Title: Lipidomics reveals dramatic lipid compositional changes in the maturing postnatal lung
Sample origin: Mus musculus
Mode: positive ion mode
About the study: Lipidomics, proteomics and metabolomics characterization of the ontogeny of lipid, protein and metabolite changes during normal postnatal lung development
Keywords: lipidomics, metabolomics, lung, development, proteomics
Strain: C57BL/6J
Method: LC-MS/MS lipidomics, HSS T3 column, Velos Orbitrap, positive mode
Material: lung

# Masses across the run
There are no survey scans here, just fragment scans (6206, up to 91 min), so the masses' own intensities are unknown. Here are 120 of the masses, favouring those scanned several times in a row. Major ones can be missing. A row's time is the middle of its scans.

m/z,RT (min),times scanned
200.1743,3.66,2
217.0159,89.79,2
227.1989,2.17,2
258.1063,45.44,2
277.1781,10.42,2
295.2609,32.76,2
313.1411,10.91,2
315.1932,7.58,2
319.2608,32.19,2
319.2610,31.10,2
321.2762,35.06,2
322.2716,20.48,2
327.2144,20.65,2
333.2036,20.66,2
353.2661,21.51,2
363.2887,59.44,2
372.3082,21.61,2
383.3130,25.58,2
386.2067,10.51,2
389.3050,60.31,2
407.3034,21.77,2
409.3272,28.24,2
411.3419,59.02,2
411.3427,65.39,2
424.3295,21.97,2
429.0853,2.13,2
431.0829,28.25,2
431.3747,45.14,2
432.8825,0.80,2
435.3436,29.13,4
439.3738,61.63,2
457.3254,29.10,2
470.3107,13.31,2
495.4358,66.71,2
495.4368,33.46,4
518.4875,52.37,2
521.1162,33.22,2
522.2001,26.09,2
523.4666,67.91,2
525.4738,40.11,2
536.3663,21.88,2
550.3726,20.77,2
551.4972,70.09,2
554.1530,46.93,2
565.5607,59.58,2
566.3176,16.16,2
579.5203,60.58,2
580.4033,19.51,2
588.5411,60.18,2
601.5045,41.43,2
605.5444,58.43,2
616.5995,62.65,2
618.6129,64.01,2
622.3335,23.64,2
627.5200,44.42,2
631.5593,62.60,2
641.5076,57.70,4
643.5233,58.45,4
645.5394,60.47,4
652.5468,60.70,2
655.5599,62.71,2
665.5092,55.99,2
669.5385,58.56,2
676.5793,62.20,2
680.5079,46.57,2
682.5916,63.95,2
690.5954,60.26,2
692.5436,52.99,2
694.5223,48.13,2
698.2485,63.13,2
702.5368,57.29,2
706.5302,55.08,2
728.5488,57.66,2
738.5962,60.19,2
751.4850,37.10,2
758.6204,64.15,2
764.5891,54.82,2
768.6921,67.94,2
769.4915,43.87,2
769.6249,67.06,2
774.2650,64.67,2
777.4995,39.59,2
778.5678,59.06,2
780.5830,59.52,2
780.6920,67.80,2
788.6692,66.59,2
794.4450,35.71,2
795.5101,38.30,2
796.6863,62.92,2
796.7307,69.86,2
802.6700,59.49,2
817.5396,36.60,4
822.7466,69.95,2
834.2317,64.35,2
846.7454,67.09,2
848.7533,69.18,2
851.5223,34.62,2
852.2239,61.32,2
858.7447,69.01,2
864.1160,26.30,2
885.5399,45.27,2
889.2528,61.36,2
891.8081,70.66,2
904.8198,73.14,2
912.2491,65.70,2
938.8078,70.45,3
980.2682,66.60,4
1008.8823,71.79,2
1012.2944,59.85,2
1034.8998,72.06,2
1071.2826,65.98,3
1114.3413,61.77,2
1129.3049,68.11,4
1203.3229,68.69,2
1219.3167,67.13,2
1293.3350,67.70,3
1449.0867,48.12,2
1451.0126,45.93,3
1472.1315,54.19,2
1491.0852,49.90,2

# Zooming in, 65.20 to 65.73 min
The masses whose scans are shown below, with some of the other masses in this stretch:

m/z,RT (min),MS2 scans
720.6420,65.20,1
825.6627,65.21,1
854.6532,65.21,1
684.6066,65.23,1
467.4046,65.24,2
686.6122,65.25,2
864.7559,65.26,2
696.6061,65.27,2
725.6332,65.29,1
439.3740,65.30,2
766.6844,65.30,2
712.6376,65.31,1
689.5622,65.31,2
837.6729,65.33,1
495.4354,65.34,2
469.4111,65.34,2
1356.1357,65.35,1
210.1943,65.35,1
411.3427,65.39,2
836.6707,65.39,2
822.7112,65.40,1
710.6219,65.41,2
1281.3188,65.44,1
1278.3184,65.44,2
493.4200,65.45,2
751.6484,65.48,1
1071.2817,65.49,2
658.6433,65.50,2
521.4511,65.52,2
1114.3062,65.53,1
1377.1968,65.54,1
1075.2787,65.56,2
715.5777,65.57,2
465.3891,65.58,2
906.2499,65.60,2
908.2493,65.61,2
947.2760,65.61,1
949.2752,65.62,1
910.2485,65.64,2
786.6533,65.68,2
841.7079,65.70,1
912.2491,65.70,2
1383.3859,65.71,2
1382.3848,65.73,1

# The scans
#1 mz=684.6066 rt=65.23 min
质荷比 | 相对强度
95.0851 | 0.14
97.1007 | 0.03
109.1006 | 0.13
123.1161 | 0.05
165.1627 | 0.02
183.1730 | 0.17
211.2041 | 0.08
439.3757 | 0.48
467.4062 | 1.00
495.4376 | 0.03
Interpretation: triacylglycerol; TG 38:0; C41H78O6; [M+NH4]+. Only the total of carbons and double bonds is known.
Peak formulas, by exact mass: 95.0851 C7H11+; 109.1006 C8H13+; 123.1161 C9H15+; 183.1730 C12H23O+; 211.2041 C14H27O+; 439.3757 C27H51O4+; 467.4062 C29H55O4+

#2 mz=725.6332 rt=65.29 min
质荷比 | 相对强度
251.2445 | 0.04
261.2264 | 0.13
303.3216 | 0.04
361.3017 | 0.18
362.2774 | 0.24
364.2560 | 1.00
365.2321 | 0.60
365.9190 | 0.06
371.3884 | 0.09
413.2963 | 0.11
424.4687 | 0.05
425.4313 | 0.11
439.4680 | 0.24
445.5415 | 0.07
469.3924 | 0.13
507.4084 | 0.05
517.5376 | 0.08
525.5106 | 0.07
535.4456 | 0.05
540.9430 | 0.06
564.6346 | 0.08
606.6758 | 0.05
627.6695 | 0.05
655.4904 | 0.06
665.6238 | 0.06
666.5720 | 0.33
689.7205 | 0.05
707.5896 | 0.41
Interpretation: Ion formula C43H85N2O6+; adduct and structure open. Another ion of the same compound would help confirm this. Estimated probability 0.97.
Peak formulas, by exact mass: 413.2963 C22H41N2O5+; 425.4313 C28H57O2+

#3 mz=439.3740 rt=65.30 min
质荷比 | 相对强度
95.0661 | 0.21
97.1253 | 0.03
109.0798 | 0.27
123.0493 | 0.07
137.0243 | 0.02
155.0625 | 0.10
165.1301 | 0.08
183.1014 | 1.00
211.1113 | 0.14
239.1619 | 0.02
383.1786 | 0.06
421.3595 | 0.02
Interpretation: Ion formula probably C27H51O4+. Estimated probability 0.79. Likely class: Glycerolipids. A better scan would help confirm this.
Peak formulas, by exact mass: 183.1014 C10H15O3+

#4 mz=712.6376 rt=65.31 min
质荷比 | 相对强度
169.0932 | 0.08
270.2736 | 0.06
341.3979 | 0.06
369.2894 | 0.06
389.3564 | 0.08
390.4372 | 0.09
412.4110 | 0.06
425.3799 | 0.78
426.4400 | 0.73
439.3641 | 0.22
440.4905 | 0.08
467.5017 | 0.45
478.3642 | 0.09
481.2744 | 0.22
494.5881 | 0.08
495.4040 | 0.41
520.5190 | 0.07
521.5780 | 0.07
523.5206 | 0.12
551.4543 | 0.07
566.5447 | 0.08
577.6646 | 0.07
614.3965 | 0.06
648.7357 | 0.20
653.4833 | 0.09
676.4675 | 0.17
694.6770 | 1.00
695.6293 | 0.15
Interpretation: Ion formula probably C43H86NO6+.

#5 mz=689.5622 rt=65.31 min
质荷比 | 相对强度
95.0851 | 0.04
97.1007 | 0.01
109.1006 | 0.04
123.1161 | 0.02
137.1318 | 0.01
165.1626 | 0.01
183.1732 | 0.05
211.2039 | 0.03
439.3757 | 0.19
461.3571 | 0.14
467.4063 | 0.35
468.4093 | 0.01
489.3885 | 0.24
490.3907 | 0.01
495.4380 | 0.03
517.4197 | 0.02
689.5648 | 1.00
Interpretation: Appears at about the same time as scan 1, and the two masses fit one molecule, C41H78O6, as [M+NH4]+ there and [M+Na]+ here. The ion is then C41H78NaO6+.
Peak formulas, by exact mass: 95.0851 C7H11+; 109.1006 C8H13+; 123.1161 C9H15+; 183.1732 C12H23O+; 211.2039 C14H27O+; 461.3571 C27H50NaO4+; 489.3885 C29H54NaO4+; 517.4197 C31H58NaO4+; 689.5648 C41H78NaO6+ (precursor)

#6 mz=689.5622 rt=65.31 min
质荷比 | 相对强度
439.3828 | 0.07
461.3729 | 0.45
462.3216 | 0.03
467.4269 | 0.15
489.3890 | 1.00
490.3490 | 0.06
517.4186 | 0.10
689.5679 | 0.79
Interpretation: Elutes with scan 1, and together they fit one molecule, C41H78O6, as [M+NH4]+ there and [M+Na]+ here. So this ion is probably C41H78NaO6+.
Peak formulas, by exact mass: 489.3890 C29H54NaO4+; 517.4186 C31H58NaO4+; 689.5679 C41H78NaO6+ (precursor)

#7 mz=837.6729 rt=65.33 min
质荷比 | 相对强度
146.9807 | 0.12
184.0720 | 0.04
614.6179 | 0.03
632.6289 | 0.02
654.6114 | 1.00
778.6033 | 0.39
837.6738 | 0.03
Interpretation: Likely the lipid SM 42:1;O2 (C47H95N2O6P, [M+Na]+). Estimated probability 0.83.
Peak formulas, by exact mass: 146.9807 C2H5NaO4P+; 778.6033 C44H86NNaO6P+ loss of C3H9N; 837.6738 C47H95N2NaO6P+ (precursor)

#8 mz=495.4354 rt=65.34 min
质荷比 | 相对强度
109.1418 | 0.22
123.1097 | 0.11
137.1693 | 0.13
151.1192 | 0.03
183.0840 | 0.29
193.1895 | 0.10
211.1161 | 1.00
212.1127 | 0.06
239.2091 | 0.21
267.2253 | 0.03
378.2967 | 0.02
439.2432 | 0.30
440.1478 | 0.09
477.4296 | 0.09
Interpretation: Ion formula C31H59O4+; adduct and structure open. A better scan would help confirm this. Some main peaks are unassigned, so the spectrum may be mixed.

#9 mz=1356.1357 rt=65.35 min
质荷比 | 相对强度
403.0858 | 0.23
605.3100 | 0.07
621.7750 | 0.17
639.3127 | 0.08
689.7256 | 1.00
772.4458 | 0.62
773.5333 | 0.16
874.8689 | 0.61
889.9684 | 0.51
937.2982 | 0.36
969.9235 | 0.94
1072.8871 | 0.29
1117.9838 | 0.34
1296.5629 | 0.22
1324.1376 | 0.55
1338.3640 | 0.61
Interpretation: Ion formula C82H156NaO12+; adduct and structure open. Another ion of the same compound would help confirm this.

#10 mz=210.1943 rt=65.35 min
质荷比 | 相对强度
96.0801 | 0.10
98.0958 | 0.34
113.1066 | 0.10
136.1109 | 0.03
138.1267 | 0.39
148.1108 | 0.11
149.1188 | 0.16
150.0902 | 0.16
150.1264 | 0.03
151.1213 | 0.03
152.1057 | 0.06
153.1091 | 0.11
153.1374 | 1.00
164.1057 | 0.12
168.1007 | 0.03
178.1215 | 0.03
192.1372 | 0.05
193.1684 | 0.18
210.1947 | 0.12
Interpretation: C12H24N3+; most likely C12H23N3 as [M+H]+. No structure assigned. Estimated probability 0.84.
Peak formulas, by exact mass: 96.0801 C6H10N+; 98.0958 C6H12N+; 113.1066 C6H13N2+ loss of C6H11N; 138.1267 C9H16N+ loss of C3H8N2; 149.1188 C10H15N+•; 153.1374 C9H17N2+ loss of C3H7N; 193.1684 C12H21N2+ loss of NH3; 210.1947 C12H24N3+ (precursor)

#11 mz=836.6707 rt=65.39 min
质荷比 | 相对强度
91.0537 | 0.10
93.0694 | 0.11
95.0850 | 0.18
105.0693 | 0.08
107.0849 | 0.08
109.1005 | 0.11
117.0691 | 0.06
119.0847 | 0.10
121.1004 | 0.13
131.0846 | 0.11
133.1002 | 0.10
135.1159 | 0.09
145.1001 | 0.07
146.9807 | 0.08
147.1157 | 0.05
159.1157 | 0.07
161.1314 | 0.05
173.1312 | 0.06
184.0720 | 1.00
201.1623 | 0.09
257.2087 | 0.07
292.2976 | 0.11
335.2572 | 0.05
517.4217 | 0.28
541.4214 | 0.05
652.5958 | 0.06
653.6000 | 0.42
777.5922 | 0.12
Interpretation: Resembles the [M+NH4]+ spectrum of TG 50:7 (m/z 838.6919); the precursor differs by -H2. So [M+NH4]+ of C53H86O6. The formula is firmer than the structure.
Peak formulas, by exact mass: 91.0537 C7H7+; 93.0694 C7H9+; 95.0850 C7H11+; 105.0693 C8H9+; 107.0849 C8H11+; 109.1005 C8H13+; 117.0691 C9H9+; 119.0847 C9H11+; 121.1004 C9H13+; 131.0846 C10H11+; 133.1002 C10H13+; 135.1159 C10H15+; 145.1001 C11H13+; 147.1157 C11H15+; 159.1157 C12H15+; 161.1314 C12H17+; 173.1312 C13H17+; 201.1623 C15H21+; 257.2087 C15H29O3+; 335.2572 C21H35O3+; 517.4217 C33H57O4+; 541.4214 C35H57O4+; 653.6000 C48H77+

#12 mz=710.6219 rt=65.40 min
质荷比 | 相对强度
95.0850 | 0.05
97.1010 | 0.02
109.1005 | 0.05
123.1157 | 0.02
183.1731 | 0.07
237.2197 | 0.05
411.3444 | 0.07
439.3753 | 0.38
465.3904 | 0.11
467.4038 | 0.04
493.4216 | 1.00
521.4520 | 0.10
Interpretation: triacylglycerol; TG 40:1; C43H80O6; [M+NH4]+. Only the total of carbons and double bonds is known.
Peak formulas, by exact mass: 95.0850 C7H11+; 109.1005 C8H13+; 183.1731 C12H23O+; 237.2197 C16H29O+; 411.3444 C25H47O4+; 439.3753 C27H51O4+; 465.3904 C29H53O4+; 493.4216 C31H57O4+; 521.4520 C33H61O4+

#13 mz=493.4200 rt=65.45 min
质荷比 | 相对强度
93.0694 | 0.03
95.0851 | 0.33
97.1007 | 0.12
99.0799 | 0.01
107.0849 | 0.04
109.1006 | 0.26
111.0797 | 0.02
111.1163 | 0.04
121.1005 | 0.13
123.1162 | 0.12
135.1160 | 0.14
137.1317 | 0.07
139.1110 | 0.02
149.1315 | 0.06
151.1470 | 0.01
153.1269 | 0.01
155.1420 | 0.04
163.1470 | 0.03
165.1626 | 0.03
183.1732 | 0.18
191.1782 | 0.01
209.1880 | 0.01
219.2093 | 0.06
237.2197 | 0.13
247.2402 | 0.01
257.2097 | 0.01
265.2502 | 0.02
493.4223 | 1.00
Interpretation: Ion formula C31H57O4+; adduct and structure open. Estimated probability 0.98. Likely class: Glycerolipids. Possibly formed in the source.
Peak formulas, by exact mass: 93.0694 C7H9+; 95.0851 C7H11+; 97.1007 C7H13+; 107.0849 C8H11+; 109.1006 C8H13+; 111.0797 C7H11O+; 111.1163 C8H15+; 121.1005 C9H13+; 123.1162 C9H15+; 135.1160 C10H15+; 137.1317 C10H17+; 139.1110 C9H15O+; 149.1315 C11H17+; 155.1420 C10H19O+; 163.1470 C12H19+; 165.1626 C12H21+; 183.1732 C12H23O+; 219.2093 C16H27+; 237.2197 C16H29O+; 265.2502 C18H33O+; 493.4223 C31H57O4+ (precursor)

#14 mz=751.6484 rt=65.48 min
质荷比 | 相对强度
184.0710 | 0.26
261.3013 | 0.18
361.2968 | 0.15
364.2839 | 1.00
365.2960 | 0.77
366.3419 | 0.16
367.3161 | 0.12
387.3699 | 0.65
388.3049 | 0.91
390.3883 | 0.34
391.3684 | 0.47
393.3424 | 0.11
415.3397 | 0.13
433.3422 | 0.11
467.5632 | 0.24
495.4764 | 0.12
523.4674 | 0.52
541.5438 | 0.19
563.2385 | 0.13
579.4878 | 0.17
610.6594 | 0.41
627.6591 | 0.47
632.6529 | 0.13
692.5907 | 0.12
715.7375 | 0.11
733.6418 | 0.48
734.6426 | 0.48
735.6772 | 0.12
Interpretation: Ion formula C45H87N2O6+; adduct and structure open. Another ion of the same compound would help confirm this.

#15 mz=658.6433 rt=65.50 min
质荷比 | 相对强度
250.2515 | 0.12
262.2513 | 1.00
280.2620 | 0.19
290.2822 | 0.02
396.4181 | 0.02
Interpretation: Ion formula C44H84NO2+; adduct and structure open. Estimated probability 0.99. Likely class: Fatty Acyls.
Peak formulas, by exact mass: 250.2515 C17H32N+; 262.2513 C18H32N+; 280.2620 C18H34NO+

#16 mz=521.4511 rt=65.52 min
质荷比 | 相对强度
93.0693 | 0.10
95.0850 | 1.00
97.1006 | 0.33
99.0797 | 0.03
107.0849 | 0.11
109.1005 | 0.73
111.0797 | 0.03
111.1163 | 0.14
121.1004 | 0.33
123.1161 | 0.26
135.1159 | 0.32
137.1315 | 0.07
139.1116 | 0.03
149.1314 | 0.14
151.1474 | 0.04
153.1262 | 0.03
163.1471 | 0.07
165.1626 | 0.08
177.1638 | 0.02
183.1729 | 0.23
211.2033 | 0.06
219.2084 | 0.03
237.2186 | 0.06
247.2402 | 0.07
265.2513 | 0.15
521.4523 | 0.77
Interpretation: Ion formula C33H61O4+; adduct and structure open. Estimated probability 1.00. Likely class: Glycerolipids.
Peak formulas, by exact mass: 93.0693 C7H9+; 95.0850 C7H11+; 97.1006 C7H13+; 107.0849 C8H11+; 109.1005 C8H13+; 111.1163 C8H15+; 121.1004 C9H13+; 123.1161 C9H15+; 135.1159 C10H15+; 137.1315 C10H17+; 149.1314 C11H17+; 151.1474 C11H19+; 163.1471 C12H19+; 165.1626 C12H21+; 183.1729 C12H23O+; 211.2033 C14H27O+; 237.2186 C16H29O+; 247.2402 C18H31+; 265.2513 C18H33O+; 521.4523 C33H61O4+ (precursor)

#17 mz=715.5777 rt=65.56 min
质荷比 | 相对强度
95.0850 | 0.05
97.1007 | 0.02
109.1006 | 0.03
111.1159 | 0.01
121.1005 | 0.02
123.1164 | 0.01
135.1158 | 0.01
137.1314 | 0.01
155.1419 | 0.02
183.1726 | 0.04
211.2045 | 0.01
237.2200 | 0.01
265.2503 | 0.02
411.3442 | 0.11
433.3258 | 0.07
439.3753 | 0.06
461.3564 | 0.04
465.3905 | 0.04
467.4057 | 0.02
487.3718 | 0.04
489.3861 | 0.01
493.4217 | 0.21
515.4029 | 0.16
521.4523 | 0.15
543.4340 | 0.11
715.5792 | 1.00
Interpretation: C43H80NaO6+; most likely C43H80O6 as [M+Na]+. No structure assigned. Estimated probability 0.98. Likely class: Glycerolipids.
Peak formulas, by exact mass: 95.0850 C7H11+; 97.1007 C7H13+; 109.1006 C8H13+; 121.1005 C9H13+; 123.1164 C9H15+; 135.1158 C10H15+; 137.1314 C10H17+; 155.1419 C10H19O+; 183.1726 C12H23O+; 237.2200 C16H29O+; 265.2503 C18H33O+; 433.3258 C25H46NaO4+; 461.3564 C27H50NaO4+; 487.3718 C29H52NaO4+; 515.4029 C31H56NaO4+; 543.4340 C33H60NaO4+; 715.5792 C43H80NaO6+ (precursor)

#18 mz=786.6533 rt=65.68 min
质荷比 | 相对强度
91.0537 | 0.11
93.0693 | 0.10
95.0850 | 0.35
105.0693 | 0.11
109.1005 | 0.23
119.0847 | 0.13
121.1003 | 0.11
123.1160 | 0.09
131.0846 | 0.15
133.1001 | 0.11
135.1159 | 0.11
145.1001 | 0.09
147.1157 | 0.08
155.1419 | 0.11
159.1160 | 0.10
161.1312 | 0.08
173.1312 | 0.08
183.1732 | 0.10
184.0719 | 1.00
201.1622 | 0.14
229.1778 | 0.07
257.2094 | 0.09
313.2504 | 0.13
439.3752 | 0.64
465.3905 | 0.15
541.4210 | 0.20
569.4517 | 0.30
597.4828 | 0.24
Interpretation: Level 3: TG 46:5 | C49H84O6 | [M+NH4]+. Sum composition; the individual chains are not resolved.
Peak formulas, by exact mass: 91.0537 C7H7+; 93.0693 C7H9+; 95.0850 C7H11+; 105.0693 C8H9+; 109.1005 C8H13+; 119.0847 C9H11+; 121.1003 C9H13+; 123.1160 C9H15+; 131.0846 C10H11+; 133.1001 C10H13+; 135.1159 C10H15+; 145.1001 C11H13+; 147.1157 C11H15+; 155.1419 C10H19O+; 159.1160 C12H15+; 161.1312 C12H17+; 173.1312 C13H17+; 183.1732 C12H23O+; 201.1622 C15H21+; 229.1778 C13H25O3+; 257.2094 C15H29O3+; 313.2504 C22H33O+; 439.3752 C27H51O4+; 465.3905 C29H53O4+; 541.4210 C35H57O4+; 569.4517 C37H61O4+; 597.4828 C39H65O4+

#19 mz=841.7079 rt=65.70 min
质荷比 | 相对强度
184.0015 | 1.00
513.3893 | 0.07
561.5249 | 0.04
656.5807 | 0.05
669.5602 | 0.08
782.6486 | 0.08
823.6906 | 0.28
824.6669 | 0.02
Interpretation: Ion formula probably C49H98N2O6P+.

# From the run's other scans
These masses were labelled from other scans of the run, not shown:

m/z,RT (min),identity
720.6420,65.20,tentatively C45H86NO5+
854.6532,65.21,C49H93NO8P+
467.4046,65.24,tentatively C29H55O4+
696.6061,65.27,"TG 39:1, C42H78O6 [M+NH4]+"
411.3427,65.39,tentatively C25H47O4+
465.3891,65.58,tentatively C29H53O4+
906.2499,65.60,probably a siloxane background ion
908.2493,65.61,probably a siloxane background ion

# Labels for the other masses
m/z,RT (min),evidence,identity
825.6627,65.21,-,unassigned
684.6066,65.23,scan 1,"TG 38:0, C41H78O6 [M+NH4]+"
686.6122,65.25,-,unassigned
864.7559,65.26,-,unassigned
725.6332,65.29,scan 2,probably C43H85N2O6+
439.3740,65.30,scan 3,tentatively C27H51O4+
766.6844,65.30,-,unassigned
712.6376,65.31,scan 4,tentatively C43H86NO6+
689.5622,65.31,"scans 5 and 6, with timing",probably [M+Na]+ of the molecule that gives 684.6066 (TG 38:0)
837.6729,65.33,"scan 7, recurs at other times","likely SM 42:1;O2, C47H95N2O6P [M+Na]+ (perhaps background, or a peak's tail)"
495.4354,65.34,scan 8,probably C31H59O4+ (the spectrum may be mixed)
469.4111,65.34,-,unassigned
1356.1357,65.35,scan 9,probably C82H156NaO12+
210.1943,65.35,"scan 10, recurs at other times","probably C12H23N3 [M+H]+ (perhaps background, or a peak's tail)"
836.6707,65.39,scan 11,probably C53H86O6 [M+NH4]+
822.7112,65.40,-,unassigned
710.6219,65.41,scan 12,"TG 40:1, C43H80O6 [M+NH4]+"
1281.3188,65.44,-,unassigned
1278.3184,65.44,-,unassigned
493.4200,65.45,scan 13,C31H57O4+
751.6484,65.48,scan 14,probably C45H87N2O6+
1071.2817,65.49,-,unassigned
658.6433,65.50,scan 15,C44H84NO2+
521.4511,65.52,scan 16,C33H61O4+
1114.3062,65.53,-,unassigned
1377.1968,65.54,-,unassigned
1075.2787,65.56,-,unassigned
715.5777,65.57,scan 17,probably C43H80O6 [M+Na]+
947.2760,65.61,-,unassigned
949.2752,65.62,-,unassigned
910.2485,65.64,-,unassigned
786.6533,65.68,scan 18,"TG 46:5, C49H84O6 [M+NH4]+"
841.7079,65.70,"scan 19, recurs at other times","tentatively C49H98N2O6P+ (perhaps background, or a peak's tail)"
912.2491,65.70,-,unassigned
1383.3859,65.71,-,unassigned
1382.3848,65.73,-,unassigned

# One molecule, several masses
- At 65.23 min, 2 masses probably come from one molecule, TG 38:0 (C41H78O6): 684.6066 [M+NH4]+ and 689.5622 [M+Na]+.